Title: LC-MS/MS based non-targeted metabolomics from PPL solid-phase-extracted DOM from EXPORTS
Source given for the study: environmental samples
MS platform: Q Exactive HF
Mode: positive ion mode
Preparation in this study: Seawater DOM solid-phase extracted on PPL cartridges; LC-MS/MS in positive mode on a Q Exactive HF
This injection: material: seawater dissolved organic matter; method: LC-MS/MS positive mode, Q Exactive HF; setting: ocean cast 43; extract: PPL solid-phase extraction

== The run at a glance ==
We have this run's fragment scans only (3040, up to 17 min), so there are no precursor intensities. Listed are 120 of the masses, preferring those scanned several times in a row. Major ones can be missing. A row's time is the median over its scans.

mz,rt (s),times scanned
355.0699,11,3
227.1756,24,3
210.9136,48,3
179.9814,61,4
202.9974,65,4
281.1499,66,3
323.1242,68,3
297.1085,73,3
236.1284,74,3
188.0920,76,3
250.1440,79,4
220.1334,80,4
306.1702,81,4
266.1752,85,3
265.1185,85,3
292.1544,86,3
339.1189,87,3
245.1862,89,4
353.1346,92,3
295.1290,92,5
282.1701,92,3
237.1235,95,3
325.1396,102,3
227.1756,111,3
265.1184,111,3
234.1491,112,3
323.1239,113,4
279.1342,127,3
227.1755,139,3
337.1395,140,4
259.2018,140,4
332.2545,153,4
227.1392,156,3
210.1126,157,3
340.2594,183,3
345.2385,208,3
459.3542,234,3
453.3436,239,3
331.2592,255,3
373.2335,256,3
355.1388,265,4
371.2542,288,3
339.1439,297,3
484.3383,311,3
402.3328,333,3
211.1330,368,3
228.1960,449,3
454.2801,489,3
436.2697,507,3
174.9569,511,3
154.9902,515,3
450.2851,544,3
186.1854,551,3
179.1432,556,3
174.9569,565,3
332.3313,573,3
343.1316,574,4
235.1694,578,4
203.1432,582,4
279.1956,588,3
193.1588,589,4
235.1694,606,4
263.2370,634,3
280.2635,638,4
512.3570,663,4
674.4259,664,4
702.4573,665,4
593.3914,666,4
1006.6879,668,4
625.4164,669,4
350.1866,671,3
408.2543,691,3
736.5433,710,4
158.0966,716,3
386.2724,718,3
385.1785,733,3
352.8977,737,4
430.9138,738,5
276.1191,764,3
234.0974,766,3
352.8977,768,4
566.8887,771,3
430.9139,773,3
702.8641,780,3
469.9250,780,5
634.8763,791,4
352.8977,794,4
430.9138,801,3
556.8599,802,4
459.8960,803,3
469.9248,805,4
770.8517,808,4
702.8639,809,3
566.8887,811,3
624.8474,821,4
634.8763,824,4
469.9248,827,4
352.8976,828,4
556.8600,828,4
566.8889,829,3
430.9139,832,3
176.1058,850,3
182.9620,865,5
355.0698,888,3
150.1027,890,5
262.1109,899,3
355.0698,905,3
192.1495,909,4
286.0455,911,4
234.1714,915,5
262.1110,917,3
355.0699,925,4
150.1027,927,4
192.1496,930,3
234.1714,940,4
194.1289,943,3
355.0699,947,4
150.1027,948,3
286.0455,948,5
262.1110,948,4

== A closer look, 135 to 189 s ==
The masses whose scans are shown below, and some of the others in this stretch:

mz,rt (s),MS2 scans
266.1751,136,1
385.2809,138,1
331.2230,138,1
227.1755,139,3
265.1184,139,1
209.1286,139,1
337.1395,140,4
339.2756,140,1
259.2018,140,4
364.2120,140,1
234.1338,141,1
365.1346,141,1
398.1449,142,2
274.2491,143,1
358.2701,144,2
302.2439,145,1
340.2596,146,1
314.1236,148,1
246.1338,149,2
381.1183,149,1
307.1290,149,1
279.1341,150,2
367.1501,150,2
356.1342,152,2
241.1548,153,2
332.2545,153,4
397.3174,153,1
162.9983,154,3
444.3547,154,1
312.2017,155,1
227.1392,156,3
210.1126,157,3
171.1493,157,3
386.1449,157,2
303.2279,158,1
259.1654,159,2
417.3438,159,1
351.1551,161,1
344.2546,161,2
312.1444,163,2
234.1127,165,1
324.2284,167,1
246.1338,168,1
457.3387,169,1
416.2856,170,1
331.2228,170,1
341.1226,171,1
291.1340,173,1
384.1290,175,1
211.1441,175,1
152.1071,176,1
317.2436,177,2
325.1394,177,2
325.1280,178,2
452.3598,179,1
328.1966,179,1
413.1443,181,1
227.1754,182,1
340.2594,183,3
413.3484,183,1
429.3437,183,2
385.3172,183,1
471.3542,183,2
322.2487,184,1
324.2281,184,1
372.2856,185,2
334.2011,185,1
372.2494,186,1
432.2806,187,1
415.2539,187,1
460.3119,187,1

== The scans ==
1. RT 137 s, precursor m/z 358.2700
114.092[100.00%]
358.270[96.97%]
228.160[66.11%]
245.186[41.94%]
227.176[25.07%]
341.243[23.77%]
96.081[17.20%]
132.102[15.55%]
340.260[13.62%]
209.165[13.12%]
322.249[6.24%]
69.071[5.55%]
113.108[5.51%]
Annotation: Likely 6-[6-(6-aminohexanoylamino)hexanoylamino]hexanoic acid, NCCCCCC(=O)NCCCCCC(=O)NCCCCCC(=O)O (C18H35N3O4, [M+H]+). Confidence 0.71.
Structure candidates for C18H35N3O4 [M+H]+, most likely first:
  6-[6-(6-aminohexanoylamino)hexanoylamino]hexanoic acid, NCCCCCC(=O)NCCCCCC(=O)NCCCCCC(=O)O, p=0.71
  not listed, p=0.29
Assigned peaks:
  m/z 358.270 C18H36N3O4+ (precursor)
  m/z 245.186 C12H25N2O3+
  m/z 228.160 C12H22NO3+
  m/z 227.176 C12H23N2O2+
  m/z 209.165 C12H21N2O+
  m/z 132.102 C6H14NO2+
  m/z 114.092 C6H12NO+
  m/z 113.108 C6H13N2+
  m/z 96.081 C6H10N+
  m/z 69.071 C5H9+

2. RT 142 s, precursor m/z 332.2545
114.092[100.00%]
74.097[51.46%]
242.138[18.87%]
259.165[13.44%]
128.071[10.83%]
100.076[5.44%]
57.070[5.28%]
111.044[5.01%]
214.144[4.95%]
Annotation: Ion formula probably C16H34N3O4+. Confidence 0.61.
Assigned peaks:
  m/z 259.165 C12H23N2O4+ loss of C4H11N
  m/z 214.144 C11H20NO3+
  m/z 128.071 C6H10NO2+
  m/z 114.092 C6H12NO+
  m/z 111.044 C6H7O2+
  m/z 100.076 C5H10NO+
  m/z 74.097 C4H12N+
  m/z 57.070 C4H9+

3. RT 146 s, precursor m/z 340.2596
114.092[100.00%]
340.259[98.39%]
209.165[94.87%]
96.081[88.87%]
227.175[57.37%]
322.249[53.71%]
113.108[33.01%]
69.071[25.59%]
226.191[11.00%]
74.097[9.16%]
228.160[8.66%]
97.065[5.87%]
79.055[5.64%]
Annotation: Appears at about the same time as scan 1, and together they fit one molecule, C18H35N3O4, as [M+H]+ there and [M+H-H2O]+ here. Going by this scan only: Low-mass fragments fit 114.092 C6H12NO+, 113.108 C6H13N2+, 97.065 C6H9O+, 96.081 C6H10N+, 79.055 C6H7+, 74.097 C4H12N+, 69.071 C5H9+.

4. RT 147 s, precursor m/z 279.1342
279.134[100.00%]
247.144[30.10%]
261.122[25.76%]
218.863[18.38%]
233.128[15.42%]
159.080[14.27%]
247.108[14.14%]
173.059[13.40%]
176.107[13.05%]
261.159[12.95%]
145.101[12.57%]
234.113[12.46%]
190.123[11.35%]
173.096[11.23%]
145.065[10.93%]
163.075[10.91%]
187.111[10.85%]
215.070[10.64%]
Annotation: Ion formula probably C14H19N2O4+. A better scan would help confirm this. Confidence 0.79.
Assigned peaks:
  m/z 279.134 C14H19N2O4+ (precursor)
  m/z 247.108 C13H15N2O3+ loss of CH4O
  m/z 234.113 C13H16NO3+ loss of CH3NO
  m/z 215.070 C13H11O3+
  m/z 190.123 C12H16NO+ loss of C2H3NO3
  m/z 176.107 C11H14NO+
  m/z 173.096 C12H13O+
  m/z 173.059 C11H9O2+
  m/z 163.075 C10H11O2+
  m/z 145.101 C11H13+
  m/z 145.065 C10H9O+

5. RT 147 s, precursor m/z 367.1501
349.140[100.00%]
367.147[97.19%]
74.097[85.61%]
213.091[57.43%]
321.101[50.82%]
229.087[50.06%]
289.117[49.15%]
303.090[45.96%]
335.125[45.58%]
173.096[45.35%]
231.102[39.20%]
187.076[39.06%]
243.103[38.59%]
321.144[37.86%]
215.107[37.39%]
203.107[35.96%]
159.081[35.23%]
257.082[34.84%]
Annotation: Ion formula probably C17H23N2O7+. A better scan would help confirm this. Confidence 0.82.
Assigned peaks:
  m/z 367.147 C17H23N2O7+ (precursor)
  m/z 349.140 C17H21N2O6+ loss of H2O
  m/z 335.125 C16H19N2O6+ loss of CH4O
  m/z 289.117 C12H19NO7+•
  m/z 257.082 C15H13O4+
  m/z 243.103 C15H15O3+
  m/z 231.102 C14H15O3+
  m/z 229.087 C14H13O3+
  m/z 215.107 C14H15O2+
  m/z 213.091 C14H13O2+
  m/z 203.107 C13H15O2+
  m/z 187.076 C12H11O2+
  m/z 173.096 C12H13O+
  m/z 159.081 C11H11O+
  m/z 74.097 C4H12N+

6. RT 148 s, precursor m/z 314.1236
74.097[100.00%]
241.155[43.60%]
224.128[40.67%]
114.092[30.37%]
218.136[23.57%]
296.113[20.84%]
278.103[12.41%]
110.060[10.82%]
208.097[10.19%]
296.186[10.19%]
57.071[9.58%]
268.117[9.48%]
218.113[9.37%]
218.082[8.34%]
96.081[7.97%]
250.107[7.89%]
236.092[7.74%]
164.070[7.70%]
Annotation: Ion C14H20NO7+, likely [M+H]+ of C14H19NO7; structure open. Confidence 0.70.
Assigned peaks:
  m/z 278.103 C14H16NO5+ loss of 2 H2O
  m/z 218.082 C12H12NO3+
  m/z 208.097 C11H14NO3+
  m/z 164.070 C9H10NO2+
  m/z 114.092 C6H12NO+
  m/z 110.060 C6H8NO+
  m/z 96.081 C6H10N+
  m/z 74.097 C4H12N+
  m/z 57.071 C4H9+

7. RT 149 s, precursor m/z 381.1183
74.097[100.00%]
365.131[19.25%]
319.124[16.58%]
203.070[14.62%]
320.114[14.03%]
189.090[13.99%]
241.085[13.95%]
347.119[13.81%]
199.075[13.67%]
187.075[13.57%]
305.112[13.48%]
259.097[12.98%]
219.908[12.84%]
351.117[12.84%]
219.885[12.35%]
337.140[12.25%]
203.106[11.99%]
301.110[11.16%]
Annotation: Ion formula C18H21O9+; adduct and structure open. A better scan would help confirm this. Much of the strong signal is not assigned to this ion.

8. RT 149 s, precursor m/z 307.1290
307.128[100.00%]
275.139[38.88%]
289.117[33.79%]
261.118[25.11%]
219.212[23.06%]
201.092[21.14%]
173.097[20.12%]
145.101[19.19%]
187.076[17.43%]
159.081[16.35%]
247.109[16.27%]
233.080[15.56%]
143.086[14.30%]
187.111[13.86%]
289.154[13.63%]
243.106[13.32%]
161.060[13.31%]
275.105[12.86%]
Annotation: Ion formula probably C15H19N2O5+. A better scan would help confirm this. Confidence 0.80.
Structure candidates for C15H18N2O5 [M+H]+, most likely first:
  COc1ccc(CCN2C(=O)NC(CCC(=O)O)C2=O)cc1, p=0.11
  not listed, p=0.89
Assigned peaks:
  m/z 307.128 C15H19N2O5+ (precursor)
  m/z 247.109 C13H15N2O3+ loss of C2H4O2
  m/z 201.092 C13H13O2+
  m/z 187.076 C12H11O2+
  m/z 173.097 C12H13O+
  m/z 161.060 C10H9O2+
  m/z 159.081 C11H11O+
  m/z 145.101 C11H13+
  m/z 143.086 C11H11+

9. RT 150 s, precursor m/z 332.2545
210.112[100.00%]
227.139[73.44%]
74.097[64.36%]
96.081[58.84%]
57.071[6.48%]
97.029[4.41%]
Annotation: Low-mass fragments fit 96.081 C6H10N+, 74.097 C4H12N+.

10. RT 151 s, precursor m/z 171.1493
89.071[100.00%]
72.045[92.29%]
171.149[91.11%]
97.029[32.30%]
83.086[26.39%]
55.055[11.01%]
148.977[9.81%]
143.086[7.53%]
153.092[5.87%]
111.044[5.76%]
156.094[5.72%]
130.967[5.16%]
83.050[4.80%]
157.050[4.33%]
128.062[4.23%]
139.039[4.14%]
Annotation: Tentatively 3-Cyclohexyl-1,1-dimethylurea, CN(C)C(=O)NC1CCCCC1 (C9H18N2O, [M+H]+). Confidence 0.63.
Structure candidates for C9H18N2O [M+H]+, most likely first:
  3-Cyclohexyl-1,1-dimethylurea, CN(C)C(=O)NC1CCCCC1, p=0.63
  not listed, p=0.37
Assigned peaks:
  m/z 171.149 C9H19N2O+ (precursor)
  m/z 89.071 C3H9N2O+ loss of C6H10
  m/z 83.086 C6H11+ loss of C3H8N2O
  m/z 83.050 C5H7O+ loss of C4H12N2
  m/z 72.045 C3H6NO+ loss of C6H13N
  m/z 55.055 C4H7+

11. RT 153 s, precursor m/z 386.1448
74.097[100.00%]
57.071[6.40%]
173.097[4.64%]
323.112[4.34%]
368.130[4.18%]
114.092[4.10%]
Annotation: Ion formula probably C17H24NO9+. This ion alone may not settle the call. Confidence 0.82.
Assigned peaks:
  m/z 173.097 C12H13O+
  m/z 114.092 C6H12NO+
  m/z 74.097 C4H12N+
  m/z 57.071 C4H9+

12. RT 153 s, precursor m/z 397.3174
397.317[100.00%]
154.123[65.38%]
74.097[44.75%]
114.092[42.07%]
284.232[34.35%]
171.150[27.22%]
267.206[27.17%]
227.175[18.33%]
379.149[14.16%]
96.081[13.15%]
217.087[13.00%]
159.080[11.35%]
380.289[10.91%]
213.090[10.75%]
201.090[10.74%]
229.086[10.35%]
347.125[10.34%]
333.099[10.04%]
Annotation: Ion C21H41N4O3+, likely [M+H]+ of C21H40N4O3; structure open. Confidence 0.86.
Assigned peaks:
  m/z 397.317 C21H41N4O3+ (precursor)
  m/z 227.175 C12H23N2O2+
  m/z 217.087 C13H13O3+
  m/z 171.150 C9H19N2O+
  m/z 159.080 C9H9N3+•
  m/z 154.123 C9H16NO+
  m/z 114.092 C6H12NO+
  m/z 96.081 C6H10N+
  m/z 74.097 C4H12N+

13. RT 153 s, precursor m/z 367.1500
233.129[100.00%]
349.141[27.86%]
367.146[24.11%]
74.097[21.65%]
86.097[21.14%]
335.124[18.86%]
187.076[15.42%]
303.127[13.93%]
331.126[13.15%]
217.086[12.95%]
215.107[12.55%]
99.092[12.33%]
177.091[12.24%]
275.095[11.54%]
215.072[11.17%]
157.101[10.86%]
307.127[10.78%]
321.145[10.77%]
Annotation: Ion formula probably C17H23N2O7+. A better scan would help confirm this. Confidence 0.82.
Assigned peaks:
  m/z 349.141 C17H21N2O6+ loss of H2O
  m/z 335.124 C16H19N2O6+ loss of CH4O
  m/z 321.145 C16H21N2O5+ loss of CH2O2
  m/z 233.129 C13H17N2O2+
  m/z 217.086 C13H13O3+
  m/z 215.107 C14H15O2+
  m/z 215.072 C13H11O3+
  m/z 187.076 C12H11O2+
  m/z 177.091 C11H13O2+
  m/z 157.101 C12H13+
  m/z 99.092 C5H11N2+
  m/z 86.097 C5H12N+
  m/z 74.097 C4H12N+

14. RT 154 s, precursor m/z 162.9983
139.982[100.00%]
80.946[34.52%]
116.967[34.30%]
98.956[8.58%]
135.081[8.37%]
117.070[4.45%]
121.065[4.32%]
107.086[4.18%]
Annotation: Reads as inorganic or metal-containing ion. Confidence 0.80.

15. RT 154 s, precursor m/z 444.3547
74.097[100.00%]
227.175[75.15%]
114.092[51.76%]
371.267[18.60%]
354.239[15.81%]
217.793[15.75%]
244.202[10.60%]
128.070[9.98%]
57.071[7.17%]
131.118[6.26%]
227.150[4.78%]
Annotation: Low-mass fragments fit 114.092 C6H12NO+, 74.097 C4H12N+, 57.071 C4H9+.

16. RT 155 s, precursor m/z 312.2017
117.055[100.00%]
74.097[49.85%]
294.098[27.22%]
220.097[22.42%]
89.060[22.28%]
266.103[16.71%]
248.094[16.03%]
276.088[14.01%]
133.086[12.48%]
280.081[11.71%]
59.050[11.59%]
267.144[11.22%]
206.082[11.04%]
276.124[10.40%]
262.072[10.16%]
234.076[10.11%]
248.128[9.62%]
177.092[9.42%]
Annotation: Ion formula probably C13H30NO7+. The call may need more than this one scan. Confidence 0.70.
Assigned peaks:
  m/z 133.086 C6H13O3+
  m/z 117.055 C5H9O3+
  m/z 89.060 C4H9O2+
  m/z 59.050 C3H7O+

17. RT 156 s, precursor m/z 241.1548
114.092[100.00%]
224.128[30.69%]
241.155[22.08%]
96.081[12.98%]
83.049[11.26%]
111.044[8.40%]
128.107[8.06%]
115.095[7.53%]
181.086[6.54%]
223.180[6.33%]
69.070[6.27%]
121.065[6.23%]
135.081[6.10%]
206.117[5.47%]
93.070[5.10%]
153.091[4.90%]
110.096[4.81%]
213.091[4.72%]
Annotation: Ion C12H21N2O3+, likely [M+H]+ of C12H20N2O3; structure open. Confidence 0.72.
Assigned peaks:
  m/z 241.155 C12H21N2O3+ (precursor)
  m/z 135.081 C9H11O+
  m/z 128.107 C7H14NO+
  m/z 121.065 C8H9O+
  m/z 114.092 C6H12NO+
  m/z 111.044 C6H7O2+
  m/z 110.096 C7H12N+
  m/z 96.081 C6H10N+
  m/z 93.070 C7H9+
  m/z 83.049 C5H7O+
  m/z 69.070 C5H9+

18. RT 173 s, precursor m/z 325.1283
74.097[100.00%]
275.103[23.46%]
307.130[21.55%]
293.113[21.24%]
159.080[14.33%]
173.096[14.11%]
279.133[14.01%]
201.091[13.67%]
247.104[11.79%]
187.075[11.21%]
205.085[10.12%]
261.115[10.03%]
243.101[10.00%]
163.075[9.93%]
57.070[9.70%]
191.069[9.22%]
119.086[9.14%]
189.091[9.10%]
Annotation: Ion formula C16H21O7+; adduct and structure open. This ion alone may not settle the call. Much of the strong signal is not assigned to this ion.

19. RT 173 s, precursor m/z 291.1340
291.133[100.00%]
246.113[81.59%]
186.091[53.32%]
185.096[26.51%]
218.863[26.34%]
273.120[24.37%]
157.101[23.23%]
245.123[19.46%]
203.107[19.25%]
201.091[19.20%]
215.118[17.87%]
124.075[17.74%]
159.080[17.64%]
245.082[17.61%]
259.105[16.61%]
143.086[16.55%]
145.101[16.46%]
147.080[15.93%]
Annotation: Mass differences fit CH3NO to 246.113. Low-mass fragments fit 143.086 C11H11+.

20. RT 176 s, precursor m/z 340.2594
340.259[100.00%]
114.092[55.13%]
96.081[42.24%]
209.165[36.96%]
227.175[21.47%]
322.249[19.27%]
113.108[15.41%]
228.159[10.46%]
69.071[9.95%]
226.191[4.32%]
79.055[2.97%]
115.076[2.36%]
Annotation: Likely O=C1CCCCCNC(=O)CCCCCNC(=O)CCCCCN1 (C18H33N3O3, [M+H]+). Confidence 0.75. Class: Lactams.
Structure candidates for C18H33N3O3 [M+H]+, most likely first:
  O=C1CCCCCNC(=O)CCCCCNC(=O)CCCCCN1, p=0.75
  not listed, p=0.25
Assigned peaks:
  m/z 340.259 C18H34N3O3+ (precursor)
  m/z 228.159 C12H22NO3+
  m/z 227.175 C12H23N2O2+
  m/z 226.191 C12H24N3O+
  m/z 209.165 C12H21N2O+
  m/z 115.076 C6H11O2+
  m/z 114.092 C6H12NO+
  m/z 113.108 C6H13N2+
  m/z 96.081 C6H10N+
  m/z 79.055 C6H7+
  m/z 69.071 C5H9+

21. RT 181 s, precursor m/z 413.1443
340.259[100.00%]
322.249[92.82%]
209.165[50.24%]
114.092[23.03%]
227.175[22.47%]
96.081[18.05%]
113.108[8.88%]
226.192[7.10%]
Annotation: Ion formula probably C19H25O10+. A better scan would help confirm this. Much of the strong signal is not assigned to this ion.

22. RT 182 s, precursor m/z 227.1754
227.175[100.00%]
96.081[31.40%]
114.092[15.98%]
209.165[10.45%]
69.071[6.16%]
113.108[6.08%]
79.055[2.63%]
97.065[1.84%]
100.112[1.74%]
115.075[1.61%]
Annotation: Ion formula C12H23N2O2+; adduct and structure open. Confidence 0.99.
Assigned peaks:
  m/z 227.175 C12H23N2O2+ (precursor)
  m/z 209.165 C12H21N2O+ loss of H2O
  m/z 115.075 C6H11O2+
  m/z 114.092 C6H12NO+
  m/z 113.108 C6H13N2+
  m/z 100.112 C6H14N+
  m/z 97.065 C6H9O+
  m/z 96.081 C6H10N+
  m/z 79.055 C6H7+
  m/z 69.071 C5H9+

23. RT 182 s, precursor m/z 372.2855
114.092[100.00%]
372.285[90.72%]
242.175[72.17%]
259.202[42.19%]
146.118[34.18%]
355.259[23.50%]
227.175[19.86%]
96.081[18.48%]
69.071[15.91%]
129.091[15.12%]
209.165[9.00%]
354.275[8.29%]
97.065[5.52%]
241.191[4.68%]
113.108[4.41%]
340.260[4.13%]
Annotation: Ion C19H38N3O4+, likely [M+H]+ of C19H37N3O4; structure open. Confidence 1.00. Class: Fatty Acyls.
Structure candidates for C19H37N3O4 [M+H]+, most likely first:
  COC(=O)CCCCCNC(=O)CCCCCNC(=O)CCCCCN (in silico), p=0.17
  not listed, p=0.83
Assigned peaks:
  m/z 372.285 C19H38N3O4+ (precursor)
  m/z 340.260 C18H34N3O3+ loss of CH4O
  m/z 242.175 C13H24NO3+
  m/z 241.191 C13H25N2O2+
  m/z 227.175 C12H23N2O2+
  m/z 209.165 C12H21N2O+
  m/z 146.118 C7H16NO2+
  m/z 129.091 C7H13O2+
  m/z 114.092 C6H12NO+
  m/z 113.108 C6H13N2+
  m/z 97.065 C6H9O+
  m/z 96.081 C6H10N+
  m/z 69.071 C5H9+

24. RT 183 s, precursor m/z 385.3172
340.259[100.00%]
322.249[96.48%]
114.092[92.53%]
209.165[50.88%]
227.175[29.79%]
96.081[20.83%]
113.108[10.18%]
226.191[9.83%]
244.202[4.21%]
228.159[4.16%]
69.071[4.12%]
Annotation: Mass differences fit C2H7N to 340.259. Low-mass fragments fit 114.092 C6H12NO+, 113.108 C6H13N2+, 96.081 C6H10N+.

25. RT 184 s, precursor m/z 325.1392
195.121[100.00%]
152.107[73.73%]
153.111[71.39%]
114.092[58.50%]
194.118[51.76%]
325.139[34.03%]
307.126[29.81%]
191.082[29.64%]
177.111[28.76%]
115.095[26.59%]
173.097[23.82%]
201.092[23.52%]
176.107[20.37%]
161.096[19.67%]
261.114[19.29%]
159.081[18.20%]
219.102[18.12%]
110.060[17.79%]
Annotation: Ion formula probably C15H21N2O6+. This ion alone may not settle the call. Confidence 0.77.
Assigned peaks:
  m/z 325.139 C15H21N2O6+ (precursor)
  m/z 219.102 C13H15O3+
  m/z 201.092 C13H13O2+
  m/z 194.118 C11H16NO2+
  m/z 191.082 C10H11N2O2+
  m/z 176.107 C11H14NO+
  m/z 173.097 C12H13O+
  m/z 161.096 C11H13O+
  m/z 159.081 C11H11O+
  m/z 152.107 C9H14NO+
  m/z 114.092 C6H12NO+
  m/z 110.060 C6H8NO+

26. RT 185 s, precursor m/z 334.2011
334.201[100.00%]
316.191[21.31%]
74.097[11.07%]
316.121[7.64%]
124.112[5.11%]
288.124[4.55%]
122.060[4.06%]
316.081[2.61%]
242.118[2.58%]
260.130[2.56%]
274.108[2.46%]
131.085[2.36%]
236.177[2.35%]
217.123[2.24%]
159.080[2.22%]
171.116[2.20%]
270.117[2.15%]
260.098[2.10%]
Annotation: Ion formula C19H28NO4+; adduct and structure open. A better scan would help confirm this. Confidence 0.97.
Assigned peaks:
  m/z 334.201 C19H28NO4+ (precursor)
  m/z 316.191 C19H26NO3+ loss of H2O
  m/z 260.130 C15H18NO3+ loss of C4H10O
  m/z 217.123 C14H17O2+
  m/z 159.080 C11H11O+
  m/z 131.085 C10H11+
  m/z 124.112 C8H14N+
  m/z 122.060 C7H8NO+
  m/z 74.097 C4H12N+

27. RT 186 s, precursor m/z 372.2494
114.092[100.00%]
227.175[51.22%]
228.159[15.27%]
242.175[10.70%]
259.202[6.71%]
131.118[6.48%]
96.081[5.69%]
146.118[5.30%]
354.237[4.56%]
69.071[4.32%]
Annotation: Ion formula probably C18H34N3O5+. Confidence 0.76.
Assigned peaks:
  m/z 259.202 C13H27N2O3+
  m/z 242.175 C13H24NO3+
  m/z 228.159 C12H22NO3+
  m/z 227.175 C12H23N2O2+
  m/z 146.118 C7H16NO2+
  m/z 131.118 C6H15N2O+
  m/z 114.092 C6H12NO+
  m/z 96.081 C6H10N+
  m/z 69.071 C5H9+

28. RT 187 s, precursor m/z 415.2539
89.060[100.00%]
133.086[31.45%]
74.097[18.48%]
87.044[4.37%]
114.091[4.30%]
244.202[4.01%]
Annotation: Tentatively Nonaethylene glycol, OCCOCCOCCOCCOCCOCCOCCOCCOCCO (C18H38O10, [M+H]+). Confidence 0.61. Class: Organooxygen compounds.
Structure candidates for C18H38O10 [M+H]+, most likely first:
  Nonaethylene glycol, OCCOCCOCCOCCOCCOCCOCCOCCOCCO, p=0.61
  not listed, p=0.39
Assigned peaks:
  m/z 133.086 C6H13O3+
  m/z 89.060 C4H9O2+
  m/z 87.044 C4H7O2+

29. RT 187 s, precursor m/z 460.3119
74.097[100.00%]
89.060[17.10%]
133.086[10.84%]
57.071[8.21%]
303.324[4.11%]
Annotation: Ion formula probably C20H46NO10+. Confidence 0.88. Class: Organooxygen compounds. A better scan would help confirm this.
Assigned peaks:
  m/z 133.086 C6H13O3+
  m/z 89.060 C4H9O2+
  m/z 57.071 C4H9+

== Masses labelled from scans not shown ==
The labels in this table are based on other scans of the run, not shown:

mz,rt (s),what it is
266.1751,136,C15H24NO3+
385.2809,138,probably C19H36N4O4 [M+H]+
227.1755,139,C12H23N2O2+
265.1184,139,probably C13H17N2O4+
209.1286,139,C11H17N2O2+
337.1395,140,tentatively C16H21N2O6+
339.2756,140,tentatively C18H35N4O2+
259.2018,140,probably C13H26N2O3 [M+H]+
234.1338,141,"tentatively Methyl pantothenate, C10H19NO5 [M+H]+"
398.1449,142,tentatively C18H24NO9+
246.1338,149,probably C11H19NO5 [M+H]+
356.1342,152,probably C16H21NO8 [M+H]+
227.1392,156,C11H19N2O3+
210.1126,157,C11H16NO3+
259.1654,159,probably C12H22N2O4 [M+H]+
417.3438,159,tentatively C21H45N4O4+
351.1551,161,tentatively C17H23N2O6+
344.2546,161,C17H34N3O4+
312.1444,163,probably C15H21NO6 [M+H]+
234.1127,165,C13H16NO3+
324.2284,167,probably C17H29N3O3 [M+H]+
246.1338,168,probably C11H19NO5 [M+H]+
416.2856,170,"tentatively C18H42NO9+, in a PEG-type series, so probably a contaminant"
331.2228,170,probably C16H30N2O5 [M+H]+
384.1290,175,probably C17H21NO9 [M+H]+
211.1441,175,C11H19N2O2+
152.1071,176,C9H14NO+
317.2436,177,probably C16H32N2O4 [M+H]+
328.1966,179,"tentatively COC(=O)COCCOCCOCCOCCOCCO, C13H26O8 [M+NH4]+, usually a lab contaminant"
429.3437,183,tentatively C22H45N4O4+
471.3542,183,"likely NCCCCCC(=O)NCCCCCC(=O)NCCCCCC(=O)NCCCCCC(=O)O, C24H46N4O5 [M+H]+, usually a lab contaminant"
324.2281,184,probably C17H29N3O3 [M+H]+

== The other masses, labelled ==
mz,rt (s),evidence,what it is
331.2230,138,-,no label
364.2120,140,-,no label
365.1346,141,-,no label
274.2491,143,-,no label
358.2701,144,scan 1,"likely 6-[6-(6-aminohexanoylamino)hexanoylamino]hexanoic acid, C18H35N3O4 [M+H]+, usually a lab contaminant"
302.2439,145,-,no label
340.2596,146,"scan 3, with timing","probably [M+H-H2O]+ of the molecule that gives 358.2701 (C18H35N3O4), usually a lab contaminant"
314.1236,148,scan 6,probably C14H19NO7 [M+H]+
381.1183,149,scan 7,probably C18H21O9+ (the spectrum may be mixed)
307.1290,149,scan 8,tentatively C15H19N2O5+
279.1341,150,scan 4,tentatively C14H19N2O4+
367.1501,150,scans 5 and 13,tentatively C17H23N2O7+
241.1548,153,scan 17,probably C12H20N2O3 [M+H]+
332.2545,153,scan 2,tentatively C16H34N3O4+
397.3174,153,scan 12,probably C21H40N4O3 [M+H]+
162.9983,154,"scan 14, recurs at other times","probably an inorganic or metal-containing ion (perhaps background, or a peak's tail)"
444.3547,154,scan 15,no label
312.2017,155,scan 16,tentatively C13H30NO7+
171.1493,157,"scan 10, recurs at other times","tentatively 3-Cyclohexyl-1,1-dimethylurea, C9H18N2O [M+H]+ (perhaps background, or a peak's tail)"
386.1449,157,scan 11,tentatively C17H24NO9+
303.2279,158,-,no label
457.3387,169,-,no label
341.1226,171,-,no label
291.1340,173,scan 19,no label
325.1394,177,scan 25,tentatively C15H21N2O6+
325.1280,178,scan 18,probably C16H21O7+ (the spectrum may be mixed)
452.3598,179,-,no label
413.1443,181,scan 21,tentatively C19H25O10+ (the spectrum may be mixed)
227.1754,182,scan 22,C12H23N2O2+
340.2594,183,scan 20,"likely O=C1CCCCCNC(=O)CCCCCNC(=O)CCCCCN1, C18H33N3O3 [M+H]+, usually a lab contaminant"
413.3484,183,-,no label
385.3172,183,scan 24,no label
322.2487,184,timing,"probably [M+H-H2O]+ of the molecule that gives 340.2594 (likely O=C1CCCCCNC(=O)CCCCCNC(=O)CCCCCN1), usually a lab contaminant"
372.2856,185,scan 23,probably C19H37N3O4 [M+H]+
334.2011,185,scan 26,probably C19H28NO4+
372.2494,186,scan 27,tentatively C18H34N3O5+
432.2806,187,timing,"probably [M+NH4]+ of the molecule that gives 415.2539 (tentatively Nonaethylene glycol), usually a lab contaminant"
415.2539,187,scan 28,"tentatively Nonaethylene glycol, C18H38O10 [M+H]+, usually a lab contaminant"
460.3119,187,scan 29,"tentatively C20H46NO10+, in a PEG-type series, so probably a contaminant"

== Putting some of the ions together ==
- At 144 s, 2 masses probably come from one molecule, likely 6-[6-(6-aminohexanoylamino)hexanoylamino]hexanoic acid (C18H35N3O4), usually a lab contaminant: 358.2701 [M+H]+ and 340.2596 [M+H-H2O]+.
- At 183 s, 2 masses probably come from one molecule, likely O=C1CCCCCNC(=O)CCCCCNC(=O)CCCCCN1 (C18H33N3O3), usually a lab contaminant: 340.2594 [M+H]+ and 322.2487 [M+H-H2O]+.
- At 187 s, 2 masses probably come from one molecule, tentatively Nonaethylene glycol (C18H38O10), usually a lab contaminant: 415.2539 [M+H]+ and 432.2806 [M+NH4]+.